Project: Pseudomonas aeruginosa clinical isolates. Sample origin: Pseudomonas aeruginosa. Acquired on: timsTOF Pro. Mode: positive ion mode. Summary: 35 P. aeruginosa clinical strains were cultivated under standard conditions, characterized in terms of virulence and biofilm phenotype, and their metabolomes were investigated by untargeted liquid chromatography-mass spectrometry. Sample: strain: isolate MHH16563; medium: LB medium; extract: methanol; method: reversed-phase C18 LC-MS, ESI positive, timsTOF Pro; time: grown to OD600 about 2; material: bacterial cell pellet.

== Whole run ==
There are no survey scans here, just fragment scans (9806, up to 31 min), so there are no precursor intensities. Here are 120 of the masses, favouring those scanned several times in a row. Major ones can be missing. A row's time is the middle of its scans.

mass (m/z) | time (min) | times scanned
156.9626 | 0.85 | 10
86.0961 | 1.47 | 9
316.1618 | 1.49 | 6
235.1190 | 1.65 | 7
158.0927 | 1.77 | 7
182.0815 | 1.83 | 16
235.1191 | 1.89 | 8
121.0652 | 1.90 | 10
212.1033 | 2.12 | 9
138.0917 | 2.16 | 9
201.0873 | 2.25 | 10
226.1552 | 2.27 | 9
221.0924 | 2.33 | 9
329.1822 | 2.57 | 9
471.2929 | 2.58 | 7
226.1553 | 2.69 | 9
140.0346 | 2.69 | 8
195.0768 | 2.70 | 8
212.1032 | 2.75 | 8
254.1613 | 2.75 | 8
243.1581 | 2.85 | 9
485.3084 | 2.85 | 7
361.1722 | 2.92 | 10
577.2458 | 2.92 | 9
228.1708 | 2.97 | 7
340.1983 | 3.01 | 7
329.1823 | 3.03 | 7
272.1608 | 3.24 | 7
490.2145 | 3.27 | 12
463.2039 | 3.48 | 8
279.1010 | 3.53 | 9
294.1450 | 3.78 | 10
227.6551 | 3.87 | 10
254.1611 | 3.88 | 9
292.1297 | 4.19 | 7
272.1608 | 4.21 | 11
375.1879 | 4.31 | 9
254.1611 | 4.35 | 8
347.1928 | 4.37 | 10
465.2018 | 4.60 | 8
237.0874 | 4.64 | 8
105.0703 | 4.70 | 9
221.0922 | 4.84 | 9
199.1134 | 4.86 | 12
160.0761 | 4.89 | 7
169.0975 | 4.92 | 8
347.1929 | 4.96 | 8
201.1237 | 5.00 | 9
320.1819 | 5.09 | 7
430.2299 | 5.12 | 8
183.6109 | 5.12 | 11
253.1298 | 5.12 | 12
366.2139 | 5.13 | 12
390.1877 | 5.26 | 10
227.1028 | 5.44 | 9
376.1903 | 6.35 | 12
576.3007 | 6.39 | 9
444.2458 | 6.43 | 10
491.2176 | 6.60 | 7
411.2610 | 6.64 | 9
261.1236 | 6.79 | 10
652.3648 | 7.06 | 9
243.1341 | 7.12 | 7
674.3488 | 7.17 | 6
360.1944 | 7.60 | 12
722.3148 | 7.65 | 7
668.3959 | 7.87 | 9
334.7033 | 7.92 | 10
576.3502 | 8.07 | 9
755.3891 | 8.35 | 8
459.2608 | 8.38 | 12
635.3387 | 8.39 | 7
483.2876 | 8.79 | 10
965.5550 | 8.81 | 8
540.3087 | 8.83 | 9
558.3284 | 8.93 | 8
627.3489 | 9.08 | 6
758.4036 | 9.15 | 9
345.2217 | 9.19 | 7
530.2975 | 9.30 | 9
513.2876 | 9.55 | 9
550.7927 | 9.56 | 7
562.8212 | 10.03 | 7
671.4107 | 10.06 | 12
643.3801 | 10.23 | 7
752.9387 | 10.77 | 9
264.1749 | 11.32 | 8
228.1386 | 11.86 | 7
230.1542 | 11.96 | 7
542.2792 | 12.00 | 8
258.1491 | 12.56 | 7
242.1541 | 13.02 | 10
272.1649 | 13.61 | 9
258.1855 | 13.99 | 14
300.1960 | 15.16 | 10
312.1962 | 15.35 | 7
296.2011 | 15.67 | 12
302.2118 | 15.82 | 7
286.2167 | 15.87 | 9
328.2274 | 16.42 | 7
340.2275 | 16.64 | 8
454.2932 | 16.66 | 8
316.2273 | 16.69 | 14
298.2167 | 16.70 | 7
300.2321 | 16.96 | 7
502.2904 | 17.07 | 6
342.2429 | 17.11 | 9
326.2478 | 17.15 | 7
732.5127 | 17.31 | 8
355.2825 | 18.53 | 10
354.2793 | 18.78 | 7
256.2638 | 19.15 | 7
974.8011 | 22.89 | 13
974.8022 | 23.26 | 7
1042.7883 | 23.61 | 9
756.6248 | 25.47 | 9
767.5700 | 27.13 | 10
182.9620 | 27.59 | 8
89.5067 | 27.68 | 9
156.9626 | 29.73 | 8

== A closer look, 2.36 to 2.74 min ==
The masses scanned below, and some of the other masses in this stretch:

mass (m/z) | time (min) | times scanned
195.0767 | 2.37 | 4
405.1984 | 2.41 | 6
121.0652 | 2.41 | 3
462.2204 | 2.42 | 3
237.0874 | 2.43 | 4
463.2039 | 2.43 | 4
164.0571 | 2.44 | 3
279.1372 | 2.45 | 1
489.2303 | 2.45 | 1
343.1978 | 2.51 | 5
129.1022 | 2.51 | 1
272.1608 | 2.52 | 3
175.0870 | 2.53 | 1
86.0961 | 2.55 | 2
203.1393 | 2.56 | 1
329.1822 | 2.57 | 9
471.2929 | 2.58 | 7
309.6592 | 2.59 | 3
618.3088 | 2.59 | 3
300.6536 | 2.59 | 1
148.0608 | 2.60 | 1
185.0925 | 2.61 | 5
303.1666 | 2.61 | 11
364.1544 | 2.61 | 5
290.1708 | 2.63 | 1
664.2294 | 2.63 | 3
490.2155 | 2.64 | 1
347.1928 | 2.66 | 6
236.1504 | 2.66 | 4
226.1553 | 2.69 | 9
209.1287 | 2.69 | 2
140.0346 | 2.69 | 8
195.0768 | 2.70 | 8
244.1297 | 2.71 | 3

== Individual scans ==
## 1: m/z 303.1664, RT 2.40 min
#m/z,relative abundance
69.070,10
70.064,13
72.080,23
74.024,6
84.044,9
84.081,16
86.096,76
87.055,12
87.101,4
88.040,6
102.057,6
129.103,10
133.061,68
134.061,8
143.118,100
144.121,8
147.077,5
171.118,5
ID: Likely formula C12H22N4O5 ([M+H]+, ion C12H23N4O5+). Estimated probability 0.97. Class: Polypeptides.
Ranked candidates for C12H22N4O5 [M+H]+: Gly-Leu-Asn, CC(C)CC(NC(=O)CN)C(=O)NC(CC(N)=O)C(=O)O 0.11 | Gly-Ile-Asn, CCC(C)C(NC(=O)CN)C(=O)NC(CC(N)=O)C(=O)O 0.04 | other 0.85
Assigned peaks: 147.077 C5H11N2O3+ | 143.118 C7H15N2O+ | 134.061 C8H8NO+ | 133.061 C4H9N2O3+ | 129.103 C6H13N2O+ | 88.040 C3H6NO2+ | 87.055 C3H7N2O+ | 86.096 C5H12N+ | 84.081 C5H10N+ | 84.044 C4H6NO+ | 74.024 C2H4NO2+ | 69.070 C5H9+

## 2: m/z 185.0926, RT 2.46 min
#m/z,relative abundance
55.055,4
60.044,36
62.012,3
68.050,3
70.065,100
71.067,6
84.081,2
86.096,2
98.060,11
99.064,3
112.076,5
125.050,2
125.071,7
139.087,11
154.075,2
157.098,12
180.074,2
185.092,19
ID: The ion is C8H13N2O3+. Estimated probability 1.00. Class: Carboxylic acids and derivatives.
Ranked candidates for C8H12N2O3 [M+H]+: O=C1NC(CO)C(=O)N2CCCC12 0.47 | other 0.53
Assigned peaks: 185.092 precursor | 157.098 C7H13N2O2+ loss of CO | 139.087 C7H11N2O+ loss of CH2O2 | 125.071 C6H9N2O+ loss of C2H4O2 | 112.076 C6H10NO+ loss of C2H3NO2 | 98.060 C5H8NO+ loss of C3H5NO2 | 70.065 C4H8N+ | 60.044 C2H6NO+

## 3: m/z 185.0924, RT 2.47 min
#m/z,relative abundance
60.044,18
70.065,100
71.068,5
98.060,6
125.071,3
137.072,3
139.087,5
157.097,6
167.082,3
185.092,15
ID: The ion is C8H13N2O3+. Estimated probability 1.00. Class: Carboxylic acids and derivatives.
Ranked candidates for C8H12N2O3 [M+H]+: O=C1NC(CO)C(=O)N2CCCC12 0.47 | other 0.53
Assigned peaks: 185.092 precursor | 157.097 C7H13N2O2+ loss of CO | 139.087 C7H11N2O+ loss of CH2O2 | 98.060 C5H8NO+ loss of C3H5NO2 | 70.065 C4H8N+ | 60.044 C2H6NO+

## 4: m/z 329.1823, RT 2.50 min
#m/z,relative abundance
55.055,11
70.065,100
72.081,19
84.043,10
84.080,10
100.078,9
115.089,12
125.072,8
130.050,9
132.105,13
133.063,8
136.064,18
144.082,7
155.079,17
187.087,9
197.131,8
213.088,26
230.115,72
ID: Likely formula C14H24N4O5 ([M+H]+, ion C14H25N4O5+). Estimated probability 0.91.
Ranked candidates for C14H24N4O5 [M+H]+: Val-Pro-Asn, CC(C)C(N)C(=O)N1CCCC1C(=O)NC(CC(N)=O)C(=O)O 0.59 | other 0.41
Assigned peaks: 213.088 C9H13N2O4+ | 187.087 C11H11N2O+ | 144.082 C10H10N+ | 136.064 C7H8N2O+• | 130.050 C5H8NO3+ | 125.072 C6H9N2O+ | 72.081 C4H10N+ | 70.065 C4H8N+ | 55.055 C4H7+

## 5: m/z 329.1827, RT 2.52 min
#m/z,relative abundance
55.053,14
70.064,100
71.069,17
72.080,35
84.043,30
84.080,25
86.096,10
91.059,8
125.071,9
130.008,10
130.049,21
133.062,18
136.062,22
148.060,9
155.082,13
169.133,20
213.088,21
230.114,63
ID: [M+H]+ of C14H24N4O5; a weak lead is Val-Pro-Asn, CC(C)C(N)C(=O)N1CCCC1C(=O)NC(CC(N)=O)C(=O)O or something close to it. This scan alone may not settle the call. Estimated probability 0.56.
Assigned peaks: 230.114 C9H16N3O4+ loss of C5H9NO | 213.088 C9H13N2O4+ | 169.133 C9H17N2O+ | 155.082 C7H11N2O2+ | 148.060 C5H10NO4+ | 133.062 C4H9N2O3+ | 130.049 C5H8NO3+ | 125.071 C6H9N2O+ | 86.096 C5H12N+ | 72.080 C4H10N+ | 70.064 C4H8N+ | 55.053 C4H7+

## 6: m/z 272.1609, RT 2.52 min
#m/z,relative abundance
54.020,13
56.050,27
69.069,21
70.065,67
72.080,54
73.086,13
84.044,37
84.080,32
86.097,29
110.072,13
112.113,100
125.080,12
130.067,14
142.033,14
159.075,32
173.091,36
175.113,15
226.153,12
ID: Best ion formula, uncertain: C12H22N3O4+. Estimated probability 0.83.
Ranked candidates for C12H21N3O4 [M+H]+: Val-Pro-Gly, CC(C)C(N)C(=O)N1CCCC1C(=O)NCC(=O)O 0.22 | Vazabitide A, CC(C)C(N)C(=O)NC(C(=O)O)C1CC(O)C2CN21 0.06 | CC1(C)CCCNC1C(=O)NC(CC(N)=O)C(=O)O 0.05 | other 0.67
Assigned peaks: 112.113 C7H14N+ | 110.072 C5H8N3+ | 86.097 C5H12N+ | 84.080 C5H10N+ | 84.044 C4H6NO+ | 70.065 C4H8N+ | 69.069 C5H9+ | 56.050 C3H6N+

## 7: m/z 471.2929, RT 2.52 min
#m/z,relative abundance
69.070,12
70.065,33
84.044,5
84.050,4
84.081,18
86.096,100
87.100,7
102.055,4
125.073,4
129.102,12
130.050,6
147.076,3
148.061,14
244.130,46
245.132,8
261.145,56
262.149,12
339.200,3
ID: Likely formula C21H38N6O6 ([M+H]+, ion C21H39N6O6+). This scan alone may not settle the call. Estimated probability 0.93.
Ranked candidates for C21H38N6O6 [M+H]+: CC(C)C(NC(=O)C(N)CCCCN)C(=O)N1CCCC1C(=O)NC(CCC(N)=O)C(=O)O (in silico) 0.18 | other 0.82
Assigned peaks: 261.145 C11H21N2O5+ | 244.130 C10H18N3O4+ | 130.050 C5H8NO3+ | 129.102 C6H13N2O+ | 86.096 C5H12N+ | 84.081 C5H10N+ | 84.044 C4H6NO+ | 70.065 C4H8N+ | 69.070 C5H9+

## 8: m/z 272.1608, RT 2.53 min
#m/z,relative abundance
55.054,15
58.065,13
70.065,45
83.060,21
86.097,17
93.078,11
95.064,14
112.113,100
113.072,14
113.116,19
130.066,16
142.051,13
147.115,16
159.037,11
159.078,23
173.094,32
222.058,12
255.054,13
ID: The ion is C12H22N3O4+. This scan alone may not settle the call. Estimated probability 0.96.
Ranked candidates for C12H21N3O4 [M+H]+: Val-Pro-Gly, CC(C)C(N)C(=O)N1CCCC1C(=O)NCC(=O)O 0.13 | other 0.87
Assigned peaks: 142.051 C6H8NO3+ | 130.066 C9H8N+ | 113.072 C5H9N2O+ | 112.113 C7H14N+ | 86.097 C5H12N+ | 83.060 C4H7N2+ | 70.065 C4H8N+ | 58.065 C3H8N+ | 55.054 C4H7+

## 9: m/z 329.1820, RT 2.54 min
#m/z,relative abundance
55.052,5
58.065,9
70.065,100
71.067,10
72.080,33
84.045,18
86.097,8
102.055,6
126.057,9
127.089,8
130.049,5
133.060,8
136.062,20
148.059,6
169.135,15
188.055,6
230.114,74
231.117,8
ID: Likely formula C14H24N4O5 ([M+H]+, ion C14H25N4O5+). Estimated probability 0.94.
Ranked candidates for C14H24N4O5 [M+H]+: Val-Pro-Asn, CC(C)C(N)C(=O)N1CCCC1C(=O)NC(CC(N)=O)C(=O)O 0.59 | other 0.41
Assigned peaks: 230.114 C9H16N3O4+ loss of C5H9NO | 133.060 C4H9N2O3+ | 102.055 C4H8NO2+ | 86.097 C5H12N+ | 84.045 C4H6NO+ | 72.080 C4H10N+ | 70.065 C4H8N+ | 58.065 C3H8N+

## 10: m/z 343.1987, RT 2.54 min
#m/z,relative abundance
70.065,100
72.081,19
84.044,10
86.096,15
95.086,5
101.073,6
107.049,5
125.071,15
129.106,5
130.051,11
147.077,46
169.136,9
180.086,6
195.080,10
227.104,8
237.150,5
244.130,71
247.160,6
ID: [M+H]+ of C15H26N4O5; a weak lead is Val-Pro-Gln, CC(C)C(N)C(=O)N1CCCC1C(=O)NC(CCC(N)=O)C(=O)O or something close to it. Estimated probability 0.56.
Assigned peaks: 244.130 C10H18N3O4+ loss of C5H9NO | 147.077 C5H11N2O3+ | 130.051 C5H8NO3+ | 125.071 C6H9N2O+ | 107.049 C7H7O+ | 95.086 C7H11+ | 84.044 C4H6NO+ | 72.081 C4H10N+ | 70.065 C4H8N+

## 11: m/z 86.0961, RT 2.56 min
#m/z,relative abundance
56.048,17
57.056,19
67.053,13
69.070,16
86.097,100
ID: Likely formula C5H11N ([M+H]+, ion C5H12N+). This scan alone may not settle the call. Estimated probability 0.76.
Assigned peaks: 86.097 precursor | 69.070 C5H9+ loss of NH3

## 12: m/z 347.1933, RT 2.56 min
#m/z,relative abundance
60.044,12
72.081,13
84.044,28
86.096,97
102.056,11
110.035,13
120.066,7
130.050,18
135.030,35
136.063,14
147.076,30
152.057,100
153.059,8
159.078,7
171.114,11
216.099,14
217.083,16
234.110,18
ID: Likely formula C14H26N4O6 ([M+H]+, ion C14H27N4O6+). Estimated probability 0.92.
Ranked candidates for C14H26N4O6 [M+H]+: Ile-Ser-Gln, CCC(C)C(N)C(=O)NC(CO)C(=O)NC(CCC(N)=O)C(=O)O 0.16 | other 0.84
Assigned peaks: 234.110 C8H16N3O5+ | 217.083 C8H13N2O5+ | 216.099 C8H14N3O4+ | 171.114 C8H15N2O2+ | 159.078 C6H11N2O3+ | 147.076 C5H11N2O3+ | 136.063 C7H8N2O+• | 135.030 C5H3N4O+ | 130.050 C5H8NO3+ | 120.066 C4H10NO3+ | 110.035 C4H4N3O+ | 102.056 C4H8NO2+ | 86.096 C5H12N+ | 84.044 C4H6NO+ | 72.081 C4H10N+ | 60.044 C2H6NO+

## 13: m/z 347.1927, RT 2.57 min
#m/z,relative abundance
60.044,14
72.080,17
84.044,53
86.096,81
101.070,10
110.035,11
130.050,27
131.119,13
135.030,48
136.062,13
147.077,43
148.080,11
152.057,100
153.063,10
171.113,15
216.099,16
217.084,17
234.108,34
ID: Likely formula C14H26N4O6 ([M+H]+, ion C14H27N4O6+). Estimated probability 0.92.
Ranked candidates for C14H26N4O6 [M+H]+: Ile-Ser-Gln, CCC(C)C(N)C(=O)NC(CO)C(=O)NC(CCC(N)=O)C(=O)O 0.16 | other 0.84
Assigned peaks: 234.108 C8H16N3O5+ | 171.113 C8H15N2O2+ | 147.077 C5H11N2O3+ | 131.119 C6H15N2O+ | 130.050 C5H8NO3+ | 110.035 C4H4N3O+ | 86.096 C5H12N+ | 84.044 C4H6NO+ | 60.044 C2H6NO+

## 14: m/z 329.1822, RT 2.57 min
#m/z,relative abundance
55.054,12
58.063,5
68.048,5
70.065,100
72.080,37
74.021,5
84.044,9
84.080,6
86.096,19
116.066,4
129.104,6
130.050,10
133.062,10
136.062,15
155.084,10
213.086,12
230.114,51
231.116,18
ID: Best ion formula, uncertain: C14H25N4O5+. Another ion of the same compound would help confirm this. Estimated probability 0.89.
Assigned peaks: 230.114 C9H16N3O4+ loss of C5H9NO | 133.062 C4H9N2O3+ | 130.050 C5H8NO3+ | 86.096 C5H12N+ | 84.080 C5H10N+ | 84.044 C4H6NO+ | 70.065 C4H8N+ | 55.054 C4H7+

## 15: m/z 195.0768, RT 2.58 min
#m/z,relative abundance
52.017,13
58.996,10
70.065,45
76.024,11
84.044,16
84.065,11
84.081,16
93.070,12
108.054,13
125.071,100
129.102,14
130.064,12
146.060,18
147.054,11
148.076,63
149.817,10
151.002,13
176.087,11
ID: Likely formula C9H10N2O3 ([M+H]+, ion C9H11N2O3+).

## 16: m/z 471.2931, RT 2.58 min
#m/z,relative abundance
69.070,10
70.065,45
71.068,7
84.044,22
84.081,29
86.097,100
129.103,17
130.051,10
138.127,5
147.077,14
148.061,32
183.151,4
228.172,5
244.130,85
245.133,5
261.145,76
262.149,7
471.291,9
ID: Likely formula C21H38N6O6 ([M+H]+, ion C21H39N6O6+). This scan alone may not settle the call. Estimated probability 0.93.
Ranked candidates for C21H38N6O6 [M+H]+: CC(C)C(NC(=O)C(N)CCCCN)C(=O)N1CCCC1C(=O)NC(CCC(N)=O)C(=O)O (in silico) 0.18 | other 0.82
Assigned peaks: 471.291 precursor | 261.145 C11H21N2O5+ | 244.130 C10H18N3O4+ | 228.172 C11H22N3O2+ | 147.077 C5H11N2O3+ | 138.127 C9H16N+ | 130.051 C5H8NO3+ | 129.103 C6H13N2O+ | 86.097 C5H12N+ | 84.081 C5H10N+ | 84.044 C4H6NO+ | 70.065 C4H8N+ | 69.070 C5H9+

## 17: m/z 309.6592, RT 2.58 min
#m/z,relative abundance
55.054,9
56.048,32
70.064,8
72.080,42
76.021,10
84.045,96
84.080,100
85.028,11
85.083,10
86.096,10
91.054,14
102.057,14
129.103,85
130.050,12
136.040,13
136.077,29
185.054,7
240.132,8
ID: Small ions: 91.054 C7H7+, 86.096 C5H12N+, 84.080 C5H10N+, 84.045 C4H6NO+. No formula scored well. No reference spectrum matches.

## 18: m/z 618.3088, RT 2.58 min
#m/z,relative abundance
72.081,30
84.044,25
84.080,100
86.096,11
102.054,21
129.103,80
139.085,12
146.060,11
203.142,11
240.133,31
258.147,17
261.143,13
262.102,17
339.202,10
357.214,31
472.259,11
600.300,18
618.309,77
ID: Likely formula C25H43N7O11 ([M+H]+, ion C25H44N7O11+). Estimated probability 0.79.
Assigned peaks: 618.309 precursor | 600.300 C25H42N7O10+ loss of H2O | 357.214 C16H29N4O5+ | 262.102 C7H14N6O5+• | 258.147 C12H16N7+ | 203.142 C12H17N3+• | 146.060 C9H8NO+ | 139.085 C5H9N5+• | 129.103 C6H13N2O+ | 102.054 C4H8NO2+ | 86.096 C5H12N+ | 84.044 C4H6NO+ | 72.081 C4H10N+

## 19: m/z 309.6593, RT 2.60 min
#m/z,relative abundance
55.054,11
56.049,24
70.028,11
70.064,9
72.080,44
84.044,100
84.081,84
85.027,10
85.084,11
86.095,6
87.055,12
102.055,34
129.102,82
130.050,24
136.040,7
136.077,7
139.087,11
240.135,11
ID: Small ions: 102.055 C4H8NO2+, 87.055 C3H7N2O+, 84.081 C5H10N+, 72.080 C4H10N+, 55.054 C4H7+. No formula scored well. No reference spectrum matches.

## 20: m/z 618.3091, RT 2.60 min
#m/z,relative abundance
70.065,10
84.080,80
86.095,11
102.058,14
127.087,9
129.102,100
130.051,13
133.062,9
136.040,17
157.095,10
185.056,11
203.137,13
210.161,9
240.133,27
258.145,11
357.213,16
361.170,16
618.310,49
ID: Likely formula C25H43N7O11 ([M+H]+, ion C25H44N7O11+). Estimated probability 0.80.
Assigned peaks: 618.310 precursor | 361.170 C13H29O11+ | 258.145 C11H20N3O4+ | 210.161 C11H20N3O+ | 185.056 C7H9N2O4+ | 136.040 C7H6NO2+ | 130.051 C5H8NO3+ | 129.102 C6H13N2O+ | 127.087 C6H11N2O+ | 84.080 C5H10N+ | 70.065 C4H8N+

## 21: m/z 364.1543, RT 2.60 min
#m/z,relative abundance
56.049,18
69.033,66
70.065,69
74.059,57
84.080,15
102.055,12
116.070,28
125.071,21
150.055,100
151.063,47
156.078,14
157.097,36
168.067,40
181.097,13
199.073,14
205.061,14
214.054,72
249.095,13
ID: Likely formula C14H25N3O6S ([M+H]+, ion C14H26N3O6S+). Estimated probability 0.81.
Ranked candidates for C14H25N3O6S [M+H]+: CC(O)C(N)C(=O)NC(CCS(C)=O)C(=O)N1CCCC1C(=O)O (in silico) 0.18 | other 0.82
Assigned peaks: 214.054 C9H12NO3S+ | 181.097 C9H13N2O2+ | 157.097 C7H13N2O2+ | 151.063 C8H9NO2+• | 150.055 C8H8NO2+ | 125.071 C6H9N2O+ | 116.070 C5H10NO2+ | 102.055 C4H8NO2+ | 70.065 C4H8N+ | 69.033 C4H5O+ | 56.049 C3H6N+

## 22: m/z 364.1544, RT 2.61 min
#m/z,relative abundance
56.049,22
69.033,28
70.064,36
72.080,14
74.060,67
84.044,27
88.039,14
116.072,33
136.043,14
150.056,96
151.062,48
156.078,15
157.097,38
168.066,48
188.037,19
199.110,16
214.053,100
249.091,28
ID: Likely formula C14H25N3O6S ([M+H]+, ion C14H26N3O6S+). Estimated probability 0.80.
Ranked candidates for C14H25N3O6S [M+H]+: CC(O)C(N)C(=O)NC(CCS(C)=O)C(=O)N1CCCC1C(=O)O (in silico) 0.18 | other 0.82
Assigned peaks: 249.091 C9H17N2O4S+ | 214.053 C9H12NO3S+ | 199.110 C12H13N3+• | 168.066 C8H10NO3+ | 157.097 C7H13N2O2+ | 151.062 C8H9NO2+• | 150.056 C8H8NO2+ | 136.043 C4H10NO2S+ | 88.039 C3H6NO2+ | 84.044 C4H6NO+ | 74.060 C3H8NO+ | 70.064 C4H8N+ | 69.033 C4H5O+ | 56.049 C3H6N+

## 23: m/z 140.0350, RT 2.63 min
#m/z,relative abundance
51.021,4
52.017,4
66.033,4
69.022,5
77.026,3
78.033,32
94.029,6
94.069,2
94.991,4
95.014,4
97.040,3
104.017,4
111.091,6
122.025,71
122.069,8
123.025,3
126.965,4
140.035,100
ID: Best ion formula, uncertain: C6H6NO3+. This scan alone may not settle the call.

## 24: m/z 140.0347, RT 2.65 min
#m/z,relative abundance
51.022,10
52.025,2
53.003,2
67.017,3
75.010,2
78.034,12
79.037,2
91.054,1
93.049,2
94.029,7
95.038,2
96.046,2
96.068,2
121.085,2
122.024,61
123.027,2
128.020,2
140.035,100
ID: Likely formula C6H5NO3 ([M+H]+, ion C6H6NO3+). This scan alone may not settle the call. Estimated probability 0.88.
Ranked candidates for C6H5NO3 [M+H]+: 2-nitrophenol, O=[N+]([O-])c1ccccc1O 0.13 | 6-hydroxynicotinate, O=C(O)c1ccc(=O)[nH]c1 0.05 | 2-oxo-1H-pyridine-3-carboxylic acid, O=C(O)c1ccc[nH]c1=O 0.03 | other 0.79
Assigned peaks: 140.035 precursor | 122.024 C6H4NO2+ loss of H2O | 94.029 C5H4NO+ loss of CH2O2 | 78.034 C5H4N+ loss of CH2O3 | 67.017 C4H3O+ loss of C2H3NO2 | 51.022 C4H3+ loss of C2H3NO3

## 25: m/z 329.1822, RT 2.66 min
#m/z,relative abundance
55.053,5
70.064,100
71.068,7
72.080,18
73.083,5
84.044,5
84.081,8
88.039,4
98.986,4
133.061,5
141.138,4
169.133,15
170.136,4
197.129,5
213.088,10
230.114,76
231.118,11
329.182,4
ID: [M+H]+ of C14H24N4O5; a weak lead is Val-Pro-Asn, CC(C)C(N)C(=O)N1CCCC1C(=O)NC(CC(N)=O)C(=O)O or something close to it. Estimated probability 0.50.
Assigned peaks: 329.182 precursor | 230.114 C9H16N3O4+ loss of C5H9NO | 213.088 C9H13N2O4+ | 197.129 C10H17N2O2+ | 141.138 C8H17N2+ | 133.061 C4H9N2O3+ | 88.039 C3H6NO2+ | 84.081 C5H10N+ | 84.044 C4H6NO+ | 72.080 C4H10N+ | 70.064 C4H8N+

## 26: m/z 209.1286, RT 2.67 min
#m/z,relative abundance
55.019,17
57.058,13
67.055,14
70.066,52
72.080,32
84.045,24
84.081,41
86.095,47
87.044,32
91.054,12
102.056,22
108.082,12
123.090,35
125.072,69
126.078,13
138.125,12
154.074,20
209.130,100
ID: Best ion formula, uncertain: C11H17N2O2+. Estimated probability 0.88.
Assigned peaks: 209.130 precursor | 154.074 C7H10N2O2+• | 125.072 C6H9N2O+ loss of C5H8O | 91.054 C7H7+ | 87.044 C4H7O2+ | 84.081 C5H10N+ | 84.045 C4H6NO+ | 70.066 C4H8N+

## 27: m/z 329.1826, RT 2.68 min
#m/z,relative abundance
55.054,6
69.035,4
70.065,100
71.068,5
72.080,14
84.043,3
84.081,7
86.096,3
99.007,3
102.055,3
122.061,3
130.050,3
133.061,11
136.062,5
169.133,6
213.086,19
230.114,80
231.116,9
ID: [M+H]+ of C14H24N4O5; a weak lead is Val-Pro-Asn, CC(C)C(N)C(=O)N1CCCC1C(=O)NC(CC(N)=O)C(=O)O or something close to it. Estimated probability 0.51.
Assigned peaks: 230.114 C9H16N3O4+ loss of C5H9NO | 169.133 C9H17N2O+ | 133.061 C4H9N2O3+ | 84.081 C5H10N+ | 72.080 C4H10N+ | 70.065 C4H8N+ | 55.054 C4H7+

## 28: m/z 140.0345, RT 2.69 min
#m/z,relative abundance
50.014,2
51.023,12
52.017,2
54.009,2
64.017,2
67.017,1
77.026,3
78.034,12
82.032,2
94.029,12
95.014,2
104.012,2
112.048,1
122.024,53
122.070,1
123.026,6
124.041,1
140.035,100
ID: [M+H]+ of C6H5NO3, probably 6-hydroxynicotinate, O=C(O)c1ccc(=O)[nH]c1. Estimated probability 0.71.
Ranked candidates for C6H5NO3 [M+H]+: 6-hydroxynicotinate, O=C(O)c1ccc(=O)[nH]c1 0.71 | other 0.29
Assigned peaks: 140.035 precursor | 122.024 C6H4NO2+ loss of H2O | 94.029 C5H4NO+ loss of CH2O2 | 78.034 C5H4N+ loss of CH2O3 | 51.023 C4H3+ loss of C2H3NO3

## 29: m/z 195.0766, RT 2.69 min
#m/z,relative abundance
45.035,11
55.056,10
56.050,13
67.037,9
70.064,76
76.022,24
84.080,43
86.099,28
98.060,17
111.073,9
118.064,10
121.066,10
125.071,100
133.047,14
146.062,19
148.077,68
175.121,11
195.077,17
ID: Likely formula C9H10N2O3 ([M+H]+, ion C9H11N2O3+).

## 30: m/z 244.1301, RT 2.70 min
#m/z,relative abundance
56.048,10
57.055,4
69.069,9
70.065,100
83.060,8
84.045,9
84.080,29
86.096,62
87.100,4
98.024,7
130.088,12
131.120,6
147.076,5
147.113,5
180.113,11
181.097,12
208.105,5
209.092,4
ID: Likely Pro-Gln, NC(=O)CCC(NC(=O)C1CCCN1)C(=O)O or a close isomer (C10H17N3O4, [M+H]+). Estimated probability 0.86.
Ranked candidates for C10H17N3O4 [M+H]+: Pro-Gln, NC(=O)CCC(NC(=O)C1CCCN1)C(=O)O 0.34 | other 0.66
Assigned peaks: 209.092 C10H13N2O3+ loss of H2O + NH3 | 181.097 C9H13N2O2+ loss of CH5NO2 | 180.113 C9H14N3O+ loss of CH2O2 + H2O | 147.113 C6H15N2O2+ loss of C4H3NO2 | 147.076 C5H11N2O3+ loss of C5H7NO | 98.024 C4H4NO2+ | 86.096 C5H12N+ | 84.080 C5H10N+ | 84.045 C4H6NO+ | 83.060 C4H7N2+ | 70.065 C4H8N+ | 69.069 C5H9+

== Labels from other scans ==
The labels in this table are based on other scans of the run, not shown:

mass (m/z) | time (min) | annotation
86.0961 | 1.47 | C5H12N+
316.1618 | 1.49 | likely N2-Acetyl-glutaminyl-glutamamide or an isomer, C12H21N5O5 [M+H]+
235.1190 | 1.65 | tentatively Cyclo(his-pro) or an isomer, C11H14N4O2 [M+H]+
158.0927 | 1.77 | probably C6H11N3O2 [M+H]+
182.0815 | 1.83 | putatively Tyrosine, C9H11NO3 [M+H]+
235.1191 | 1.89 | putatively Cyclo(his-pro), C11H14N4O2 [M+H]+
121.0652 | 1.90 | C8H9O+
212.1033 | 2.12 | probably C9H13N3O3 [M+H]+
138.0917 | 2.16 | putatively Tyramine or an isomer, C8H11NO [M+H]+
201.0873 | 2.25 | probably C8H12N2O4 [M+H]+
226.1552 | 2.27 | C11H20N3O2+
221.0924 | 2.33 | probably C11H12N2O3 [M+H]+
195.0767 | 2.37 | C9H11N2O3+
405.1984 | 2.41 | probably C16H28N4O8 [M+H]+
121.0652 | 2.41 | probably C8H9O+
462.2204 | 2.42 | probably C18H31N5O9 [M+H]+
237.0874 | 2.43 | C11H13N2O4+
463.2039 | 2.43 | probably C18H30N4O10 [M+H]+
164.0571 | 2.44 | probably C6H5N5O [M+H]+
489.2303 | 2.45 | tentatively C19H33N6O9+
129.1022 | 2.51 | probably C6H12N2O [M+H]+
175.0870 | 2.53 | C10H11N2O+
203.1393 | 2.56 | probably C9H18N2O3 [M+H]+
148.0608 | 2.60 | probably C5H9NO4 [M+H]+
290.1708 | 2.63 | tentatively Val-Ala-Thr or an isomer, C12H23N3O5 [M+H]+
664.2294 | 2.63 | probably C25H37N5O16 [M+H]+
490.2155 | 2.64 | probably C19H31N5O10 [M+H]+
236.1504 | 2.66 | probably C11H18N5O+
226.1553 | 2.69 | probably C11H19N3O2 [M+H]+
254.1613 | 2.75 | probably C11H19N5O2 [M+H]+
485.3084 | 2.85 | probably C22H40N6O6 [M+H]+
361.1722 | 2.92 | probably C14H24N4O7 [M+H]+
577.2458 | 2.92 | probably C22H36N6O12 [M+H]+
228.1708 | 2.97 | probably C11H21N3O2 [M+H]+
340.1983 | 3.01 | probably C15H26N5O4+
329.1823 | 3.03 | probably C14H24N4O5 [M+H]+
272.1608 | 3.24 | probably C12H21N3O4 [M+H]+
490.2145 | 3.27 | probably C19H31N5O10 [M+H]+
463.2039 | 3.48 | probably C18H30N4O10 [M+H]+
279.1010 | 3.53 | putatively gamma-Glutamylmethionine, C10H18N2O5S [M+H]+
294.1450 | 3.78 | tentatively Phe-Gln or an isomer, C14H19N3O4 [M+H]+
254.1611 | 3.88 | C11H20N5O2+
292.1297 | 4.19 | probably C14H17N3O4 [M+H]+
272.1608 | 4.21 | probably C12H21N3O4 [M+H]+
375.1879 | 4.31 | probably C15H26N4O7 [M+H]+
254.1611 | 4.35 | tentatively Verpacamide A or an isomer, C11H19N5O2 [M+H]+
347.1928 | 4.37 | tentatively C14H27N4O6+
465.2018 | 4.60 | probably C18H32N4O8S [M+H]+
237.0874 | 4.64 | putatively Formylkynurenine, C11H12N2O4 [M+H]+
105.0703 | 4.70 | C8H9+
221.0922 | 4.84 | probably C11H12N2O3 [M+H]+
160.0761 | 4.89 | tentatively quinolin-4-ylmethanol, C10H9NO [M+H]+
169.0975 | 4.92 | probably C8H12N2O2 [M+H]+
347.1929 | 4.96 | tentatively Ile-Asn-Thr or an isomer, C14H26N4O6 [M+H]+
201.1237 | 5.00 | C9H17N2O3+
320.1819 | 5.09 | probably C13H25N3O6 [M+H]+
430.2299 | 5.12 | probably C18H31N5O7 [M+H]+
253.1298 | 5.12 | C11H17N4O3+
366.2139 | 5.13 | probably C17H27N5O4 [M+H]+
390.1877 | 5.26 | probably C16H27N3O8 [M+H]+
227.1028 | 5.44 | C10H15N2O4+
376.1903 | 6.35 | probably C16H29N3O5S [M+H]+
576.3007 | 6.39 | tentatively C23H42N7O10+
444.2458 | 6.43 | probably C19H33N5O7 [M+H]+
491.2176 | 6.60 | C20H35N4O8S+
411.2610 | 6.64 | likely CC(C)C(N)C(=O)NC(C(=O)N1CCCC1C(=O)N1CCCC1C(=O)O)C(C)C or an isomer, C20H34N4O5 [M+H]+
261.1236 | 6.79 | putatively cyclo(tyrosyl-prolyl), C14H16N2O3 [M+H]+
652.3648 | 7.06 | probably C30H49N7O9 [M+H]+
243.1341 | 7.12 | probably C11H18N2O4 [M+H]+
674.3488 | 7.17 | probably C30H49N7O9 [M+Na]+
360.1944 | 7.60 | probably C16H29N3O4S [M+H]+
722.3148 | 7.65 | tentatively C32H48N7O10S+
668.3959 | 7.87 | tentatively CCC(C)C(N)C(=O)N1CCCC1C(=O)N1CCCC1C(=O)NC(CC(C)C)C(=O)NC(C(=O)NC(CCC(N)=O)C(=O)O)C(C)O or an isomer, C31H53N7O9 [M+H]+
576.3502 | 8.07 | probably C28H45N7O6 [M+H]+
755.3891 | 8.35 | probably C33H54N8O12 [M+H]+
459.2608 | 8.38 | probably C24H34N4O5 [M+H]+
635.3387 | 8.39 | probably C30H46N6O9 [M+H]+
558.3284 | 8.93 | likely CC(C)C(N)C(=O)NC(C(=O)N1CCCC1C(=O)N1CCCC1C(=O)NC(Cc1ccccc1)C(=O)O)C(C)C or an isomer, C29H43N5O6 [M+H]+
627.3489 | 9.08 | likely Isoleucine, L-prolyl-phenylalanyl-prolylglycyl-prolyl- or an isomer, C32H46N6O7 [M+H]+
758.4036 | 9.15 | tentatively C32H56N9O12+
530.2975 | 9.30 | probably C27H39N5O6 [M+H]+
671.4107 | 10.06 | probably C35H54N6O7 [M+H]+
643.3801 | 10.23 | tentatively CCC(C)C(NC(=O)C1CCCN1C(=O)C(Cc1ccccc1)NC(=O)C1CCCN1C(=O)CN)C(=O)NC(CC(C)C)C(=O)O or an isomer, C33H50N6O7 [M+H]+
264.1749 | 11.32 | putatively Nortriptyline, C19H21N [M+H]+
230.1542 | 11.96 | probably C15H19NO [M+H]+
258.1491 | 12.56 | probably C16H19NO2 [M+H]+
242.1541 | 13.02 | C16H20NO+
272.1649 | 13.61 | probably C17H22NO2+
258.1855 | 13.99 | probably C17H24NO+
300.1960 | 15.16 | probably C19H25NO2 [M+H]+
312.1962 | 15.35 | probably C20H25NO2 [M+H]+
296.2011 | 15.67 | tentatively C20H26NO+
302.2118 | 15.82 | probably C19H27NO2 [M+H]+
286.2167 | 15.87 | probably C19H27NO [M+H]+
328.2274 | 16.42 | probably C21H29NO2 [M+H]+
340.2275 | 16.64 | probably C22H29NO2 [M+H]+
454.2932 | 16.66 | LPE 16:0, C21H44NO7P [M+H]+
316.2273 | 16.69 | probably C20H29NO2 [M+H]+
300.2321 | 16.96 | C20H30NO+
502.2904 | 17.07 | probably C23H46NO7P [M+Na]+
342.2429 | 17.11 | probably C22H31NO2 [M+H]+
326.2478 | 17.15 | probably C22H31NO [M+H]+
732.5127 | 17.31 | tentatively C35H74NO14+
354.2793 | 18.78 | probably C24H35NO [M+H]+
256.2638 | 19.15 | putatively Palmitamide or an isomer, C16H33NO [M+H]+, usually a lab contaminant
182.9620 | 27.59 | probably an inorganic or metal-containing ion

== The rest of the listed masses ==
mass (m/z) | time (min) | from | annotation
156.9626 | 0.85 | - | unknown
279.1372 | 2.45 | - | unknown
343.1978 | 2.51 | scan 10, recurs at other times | tentatively Val-Pro-Gln or an isomer, C15H26N4O5 [M+H]+ (perhaps background, or a peak's tail)
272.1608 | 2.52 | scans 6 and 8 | tentatively C12H22N3O4+
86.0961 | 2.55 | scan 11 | probably C5H11N [M+H]+
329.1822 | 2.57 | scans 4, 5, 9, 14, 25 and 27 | tentatively Val-Pro-Asn or an isomer, C14H24N4O5 [M+H]+
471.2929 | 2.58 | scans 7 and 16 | probably C21H38N6O6 [M+H]+
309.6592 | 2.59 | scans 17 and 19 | unknown
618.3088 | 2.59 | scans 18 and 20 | probably C25H43N7O11 [M+H]+
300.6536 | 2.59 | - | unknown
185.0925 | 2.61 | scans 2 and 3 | C8H13N2O3+
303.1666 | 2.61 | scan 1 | probably C12H22N4O5 [M+H]+
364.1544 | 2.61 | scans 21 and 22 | probably C14H25N3O6S [M+H]+
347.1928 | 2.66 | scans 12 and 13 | probably C14H26N4O6 [M+H]+
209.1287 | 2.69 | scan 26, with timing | probably [M+H-NH3]+ of the molecule that gives 226.1553 (C11H19N3O2)
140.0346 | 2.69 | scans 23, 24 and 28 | likely 6-hydroxynicotinate, C6H5NO3 [M+H]+
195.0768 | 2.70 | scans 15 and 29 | probably C9H10N2O3 [M+H]+
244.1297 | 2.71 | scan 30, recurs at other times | likely Pro-Gln or an isomer, C10H17N3O4 [M+H]+ (perhaps background, or a peak's tail)
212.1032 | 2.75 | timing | probably [M+NH4]+ of the molecule that gives 195.0768 (C9H10N2O3)
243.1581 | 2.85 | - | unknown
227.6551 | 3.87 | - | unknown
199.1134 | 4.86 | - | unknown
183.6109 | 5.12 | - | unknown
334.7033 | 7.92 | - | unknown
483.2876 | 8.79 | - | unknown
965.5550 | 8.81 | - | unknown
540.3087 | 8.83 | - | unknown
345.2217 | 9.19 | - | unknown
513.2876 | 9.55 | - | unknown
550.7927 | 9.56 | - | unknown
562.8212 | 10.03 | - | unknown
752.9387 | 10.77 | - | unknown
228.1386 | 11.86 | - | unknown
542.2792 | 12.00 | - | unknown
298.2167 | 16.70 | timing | probably [M+H-H2O]+ of the molecule that gives 316.2273 (C20H29NO2)
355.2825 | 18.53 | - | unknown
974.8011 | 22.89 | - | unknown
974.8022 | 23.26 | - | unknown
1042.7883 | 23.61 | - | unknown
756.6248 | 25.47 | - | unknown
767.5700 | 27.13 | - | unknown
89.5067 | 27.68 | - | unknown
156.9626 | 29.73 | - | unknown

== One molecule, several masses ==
- At 2.69 min, 2 masses probably come from one molecule, C11H19N3O2: 226.1553 [M+H]+ and 209.1287 [M+H-NH3]+.
- At 2.70 min, 2 masses probably come from one molecule, C9H10N2O3: 195.0768 [M+H]+ and 212.1032 [M+NH4]+.
- At 16.69 min, 2 masses probably come from one molecule, C20H29NO2: 316.2273 [M+H]+ and 298.2167 [M+H-H2O]+.